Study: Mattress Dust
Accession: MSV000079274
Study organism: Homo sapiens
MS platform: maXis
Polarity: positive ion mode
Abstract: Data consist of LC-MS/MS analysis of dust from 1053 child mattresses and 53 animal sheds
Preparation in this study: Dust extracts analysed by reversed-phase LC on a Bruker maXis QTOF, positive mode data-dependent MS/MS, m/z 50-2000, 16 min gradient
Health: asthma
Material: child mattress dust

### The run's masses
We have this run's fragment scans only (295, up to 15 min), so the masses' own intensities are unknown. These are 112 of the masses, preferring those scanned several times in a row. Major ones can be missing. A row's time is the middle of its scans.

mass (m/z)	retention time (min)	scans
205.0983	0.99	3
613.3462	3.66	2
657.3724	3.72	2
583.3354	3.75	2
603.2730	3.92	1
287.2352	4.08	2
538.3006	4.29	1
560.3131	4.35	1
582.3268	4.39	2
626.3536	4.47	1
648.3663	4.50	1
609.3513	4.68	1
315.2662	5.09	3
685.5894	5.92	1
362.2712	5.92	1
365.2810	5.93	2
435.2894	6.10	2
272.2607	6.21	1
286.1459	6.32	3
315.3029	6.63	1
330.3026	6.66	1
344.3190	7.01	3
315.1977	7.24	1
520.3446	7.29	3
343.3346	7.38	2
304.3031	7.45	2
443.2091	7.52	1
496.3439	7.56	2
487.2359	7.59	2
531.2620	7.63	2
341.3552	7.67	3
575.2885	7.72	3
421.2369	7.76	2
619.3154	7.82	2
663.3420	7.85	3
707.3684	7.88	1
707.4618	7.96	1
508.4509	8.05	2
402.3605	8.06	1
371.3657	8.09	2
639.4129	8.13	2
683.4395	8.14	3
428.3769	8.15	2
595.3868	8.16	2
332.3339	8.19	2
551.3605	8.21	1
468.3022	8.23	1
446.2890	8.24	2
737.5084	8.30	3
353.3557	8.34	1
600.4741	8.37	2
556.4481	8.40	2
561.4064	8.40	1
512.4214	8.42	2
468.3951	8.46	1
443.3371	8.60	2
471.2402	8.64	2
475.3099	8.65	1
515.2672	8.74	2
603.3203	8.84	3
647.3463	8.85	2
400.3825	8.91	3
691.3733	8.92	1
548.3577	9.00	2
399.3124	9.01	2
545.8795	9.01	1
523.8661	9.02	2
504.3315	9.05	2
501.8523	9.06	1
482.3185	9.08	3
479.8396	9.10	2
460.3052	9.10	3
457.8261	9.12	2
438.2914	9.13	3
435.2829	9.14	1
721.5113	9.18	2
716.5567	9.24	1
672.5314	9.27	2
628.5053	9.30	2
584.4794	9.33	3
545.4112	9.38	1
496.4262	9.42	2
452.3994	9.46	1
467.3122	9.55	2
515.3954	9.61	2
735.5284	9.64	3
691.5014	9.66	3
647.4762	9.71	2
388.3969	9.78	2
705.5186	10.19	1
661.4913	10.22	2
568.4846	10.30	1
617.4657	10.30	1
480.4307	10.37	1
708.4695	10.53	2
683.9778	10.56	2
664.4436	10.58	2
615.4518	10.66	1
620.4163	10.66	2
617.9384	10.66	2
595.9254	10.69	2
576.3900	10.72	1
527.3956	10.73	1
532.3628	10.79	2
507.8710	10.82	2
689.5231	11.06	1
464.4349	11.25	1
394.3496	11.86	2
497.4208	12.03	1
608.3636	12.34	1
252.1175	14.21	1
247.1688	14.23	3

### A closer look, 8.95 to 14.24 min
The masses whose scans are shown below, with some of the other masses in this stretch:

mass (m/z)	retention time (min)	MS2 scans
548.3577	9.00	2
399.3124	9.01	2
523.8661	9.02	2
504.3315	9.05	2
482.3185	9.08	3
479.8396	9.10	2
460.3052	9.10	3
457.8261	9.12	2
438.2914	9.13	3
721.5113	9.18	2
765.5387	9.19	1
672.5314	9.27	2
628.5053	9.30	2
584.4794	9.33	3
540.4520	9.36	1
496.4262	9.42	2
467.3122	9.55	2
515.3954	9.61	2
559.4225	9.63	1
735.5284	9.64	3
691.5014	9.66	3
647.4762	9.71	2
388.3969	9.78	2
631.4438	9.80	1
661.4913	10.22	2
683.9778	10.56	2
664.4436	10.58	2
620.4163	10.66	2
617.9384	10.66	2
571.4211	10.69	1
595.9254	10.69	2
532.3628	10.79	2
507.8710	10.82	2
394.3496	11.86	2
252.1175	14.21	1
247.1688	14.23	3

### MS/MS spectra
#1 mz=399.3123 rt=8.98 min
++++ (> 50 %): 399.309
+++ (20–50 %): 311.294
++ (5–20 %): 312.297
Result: Tentatively 2-[2-[2-(2-tridecan-7-yloxyethoxy)ethoxy]ethoxy]ethanol, CCCCCCC(CCCCCC)OCCOCCOCCOCCO or a related isomer (C21H44O5, [M+Na]+). Confidence 0.51. Class: Organooxygen compounds. Another ion of the same compound would help confirm this.
Annotated peaks: 311.294 = C20H39O2+ | 399.309 = precursor

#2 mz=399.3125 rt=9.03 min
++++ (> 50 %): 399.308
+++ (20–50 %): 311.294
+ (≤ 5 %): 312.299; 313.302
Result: Tentatively 2-[2-[2-(2-tridecan-7-yloxyethoxy)ethoxy]ethoxy]ethanol, CCCCCCC(CCCCCC)OCCOCCOCCOCCO or a related isomer (C21H44O5, [M+Na]+). Confidence 0.50. Class: Organooxygen compounds. Another ion of the same compound would help confirm this.
Annotated peaks: 311.294 = C20H39O2+ | 399.308 = precursor

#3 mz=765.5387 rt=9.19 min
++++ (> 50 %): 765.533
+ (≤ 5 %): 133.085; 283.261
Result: Ion formula probably C38H78NaO13+. Another ion of the same compound would help confirm this. Confidence 0.64.
Annotated peaks: 133.085 = C6H13O3+ | 283.261 = C18H35O2+ | 765.533 = precursor

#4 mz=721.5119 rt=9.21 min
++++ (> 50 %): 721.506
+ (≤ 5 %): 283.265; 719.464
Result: Ion formula probably C36H74NaO12+. Another ion of the same compound would help confirm this.

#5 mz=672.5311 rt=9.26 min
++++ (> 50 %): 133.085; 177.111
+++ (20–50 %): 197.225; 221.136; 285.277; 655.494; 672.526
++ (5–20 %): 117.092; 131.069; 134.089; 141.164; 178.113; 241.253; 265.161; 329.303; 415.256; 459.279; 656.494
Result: Tentatively CCCCCCCCCCCCCCOCCOCCOCCOCCOCCOCCOCCOCCOCCOCCO or a related isomer (C34H70O11, [M+NH4]+). Confidence 0.52.
Annotated peaks: 117.092 = C6H13O2+ | 131.069 = C6H11O3+ | 133.085 = C6H13O3+ | 141.164 = C10H21+ | 177.111 = C8H17O4+ | 197.225 = C14H29+ | 221.136 = C10H21O5+ | 241.253 = C16H33O+ | 285.277 = C18H37O2+ | 329.303 = C20H41O3+ | 415.256 = C18H39O10+ | 459.279 = C20H43O11+ | 655.494 = C34H71O11+ (NH3 lost) | 656.494 = C33H70NO11+ (CH4 lost) | 672.526 = precursor

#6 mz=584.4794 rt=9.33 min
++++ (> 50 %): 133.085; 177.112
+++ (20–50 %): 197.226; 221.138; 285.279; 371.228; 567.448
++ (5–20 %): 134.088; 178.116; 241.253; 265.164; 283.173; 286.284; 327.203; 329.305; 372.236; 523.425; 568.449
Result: Tentatively CCCCCCCCCCCCCCOCCOCCOCCOCCOCCOCCOCCOCCO or a related isomer (C30H62O9, [M+NH4]+). Confidence 0.52. Class: Organooxygen compounds.
Annotated peaks: 133.085 = C6H13O3+ | 177.112 = C8H17O4+ | 197.226 = C14H29+ | 221.138 = C10H21O5+ | 241.253 = C16H33O+ | 265.164 = C12H25O6+ | 283.173 = C12H27O7+ | 285.279 = C18H37O2+ | 327.203 = C14H31O8+ | 371.228 = C16H35O9+ | 523.425 = C28H59O8+ (C2H7NO lost) | 567.448 = C30H63O9+ (NH3 lost)

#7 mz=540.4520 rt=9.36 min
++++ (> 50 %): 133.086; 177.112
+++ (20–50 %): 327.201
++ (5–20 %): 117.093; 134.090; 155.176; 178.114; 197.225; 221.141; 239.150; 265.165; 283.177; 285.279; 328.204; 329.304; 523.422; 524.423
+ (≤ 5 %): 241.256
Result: C28H62NO8+; most likely C28H58O8 as [M+NH4]+. No structure assigned. Confidence 0.80. Class: Organooxygen compounds. A better scan would help confirm this.
Annotated peaks: 197.225 = C14H29+ | 239.150 = C10H23O6+ | 265.165 = C12H25O6+ | 285.279 = C18H37O2+ | 327.201 = C14H31O8+ | 523.422 = C28H59O8+ (NH3 lost)
Candidates for C28H58O8 [M+NH4]+, with the chance of each: CCCCCCCCCCCCCCOCCOCCOCCOCCOCCOCCOCCO (0.32) | something else (0.68)

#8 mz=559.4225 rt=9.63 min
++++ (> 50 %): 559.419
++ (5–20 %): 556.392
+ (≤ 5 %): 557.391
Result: Ion formula probably C29H60NaO8+. A better scan would help confirm this.

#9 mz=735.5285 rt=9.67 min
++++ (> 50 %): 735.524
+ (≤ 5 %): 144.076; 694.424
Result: Ion formula probably C37H76NaO12+. Another ion of the same compound would help confirm this.

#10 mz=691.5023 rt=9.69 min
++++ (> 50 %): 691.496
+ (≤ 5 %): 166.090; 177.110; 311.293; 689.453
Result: Ion formula probably C35H72NaO11+. A better scan would help confirm this.

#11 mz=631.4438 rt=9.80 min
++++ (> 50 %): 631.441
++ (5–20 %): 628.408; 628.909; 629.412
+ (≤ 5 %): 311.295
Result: Ion formula probably C32H64NaO10+.

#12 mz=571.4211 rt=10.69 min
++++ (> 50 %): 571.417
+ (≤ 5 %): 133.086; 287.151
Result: C30H60NaO8+; most likely C30H60O8 as [M+Na]+. No structure assigned. Another ion of the same compound would help confirm this. Confidence 0.74.
Annotated peaks: 287.151 = C14H23O6+ | 571.417 = precursor

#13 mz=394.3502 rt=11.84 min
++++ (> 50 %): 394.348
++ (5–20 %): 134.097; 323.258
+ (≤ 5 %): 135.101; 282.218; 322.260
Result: Tentatively DODPA, CC(C)(C)CC(C)(C)c1ccc(Nc2ccc(C(C)(C)CC(C)(C)C)cc2)cc1 (C28H43N, [M+H]+). Confidence 0.68. Class: Benzene and substituted derivatives.
Annotated peaks: 134.097 = C9H12N+ | 282.218 = C20H28N+ | 394.348 = precursor
Candidates for C28H43N [M+H]+, with the chance of each: DODPA, CC(C)(C)CC(C)(C)c1ccc(Nc2ccc(C(C)(C)CC(C)(C)C)cc2)cc1 (0.68) | CCCCCC(C)(C)c1ccc(Nc2ccc(C(C)(C)CCCCC)cc2)cc1 (0.12) | CCC(C)(C)C(C)(C)c1ccc(Nc2ccc(C(C)(C)C(C)(C)CC)cc2)cc1 (0.04) | something else (0.16)

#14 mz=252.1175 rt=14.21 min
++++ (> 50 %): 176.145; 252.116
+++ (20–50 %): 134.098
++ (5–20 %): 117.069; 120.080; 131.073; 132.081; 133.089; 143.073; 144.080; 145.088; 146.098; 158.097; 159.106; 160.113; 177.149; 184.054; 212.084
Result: Ranked ion formulas (unconfirmed): C12H18N3OS+ 0.13.

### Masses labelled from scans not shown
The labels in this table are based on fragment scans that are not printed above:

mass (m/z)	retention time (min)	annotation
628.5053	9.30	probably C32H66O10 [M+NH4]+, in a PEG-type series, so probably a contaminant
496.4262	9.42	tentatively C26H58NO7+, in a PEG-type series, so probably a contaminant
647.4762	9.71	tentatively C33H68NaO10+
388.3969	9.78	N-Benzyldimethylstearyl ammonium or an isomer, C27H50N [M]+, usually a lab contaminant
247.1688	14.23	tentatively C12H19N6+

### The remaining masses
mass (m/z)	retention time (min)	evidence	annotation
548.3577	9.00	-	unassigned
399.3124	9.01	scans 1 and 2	tentatively 2-[2-[2-(2-tridecan-7-yloxyethoxy)ethoxy]ethoxy]ethanol or an isomer, C21H44O5 [M+Na]+, usually a lab contaminant
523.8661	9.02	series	probably an ethoxylated polymer, one of a series 44.026 Da apart in neutral mass
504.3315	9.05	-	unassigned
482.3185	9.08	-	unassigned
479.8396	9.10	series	probably an ethoxylated polymer, one of a series 44.026 Da apart in neutral mass
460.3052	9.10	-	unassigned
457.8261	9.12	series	probably an ethoxylated polymer, one of a series 44.026 Da apart in neutral mass
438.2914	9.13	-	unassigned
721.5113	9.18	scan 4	tentatively C36H74NaO12+
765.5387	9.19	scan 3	tentatively C38H78NaO13+
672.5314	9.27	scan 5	tentatively CCCCCCCCCCCCCCOCCOCCOCCOCCOCCOCCOCCOCCOCCOCCO or an isomer, C34H70O11 [M+NH4]+, usually a lab contaminant
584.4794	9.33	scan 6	tentatively CCCCCCCCCCCCCCOCCOCCOCCOCCOCCOCCOCCOCCO or an isomer, C30H62O9 [M+NH4]+, usually a lab contaminant
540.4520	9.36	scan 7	probably C28H58O8 [M+NH4]+, in a PEG-type series, so probably a contaminant
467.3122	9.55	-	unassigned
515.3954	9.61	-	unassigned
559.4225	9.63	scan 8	tentatively C29H60NaO8+
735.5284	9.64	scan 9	tentatively C37H76NaO12+
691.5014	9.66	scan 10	tentatively C35H72NaO11+
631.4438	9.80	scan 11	tentatively C32H64NaO10+
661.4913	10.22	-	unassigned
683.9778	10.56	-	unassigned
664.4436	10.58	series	probably an ethoxylated polymer, one of a series 44.026 Da apart in neutral mass
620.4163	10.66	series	probably an ethoxylated polymer, one of a series 44.026 Da apart in neutral mass
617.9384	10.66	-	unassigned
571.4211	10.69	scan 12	probably C30H60O8 [M+Na]+
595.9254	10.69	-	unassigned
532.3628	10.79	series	probably an ethoxylated polymer, one of a series 44.026 Da apart in neutral mass
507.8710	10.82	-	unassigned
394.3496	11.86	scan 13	tentatively DODPA, C28H43N [M+H]+, usually a lab contaminant
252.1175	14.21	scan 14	unassigned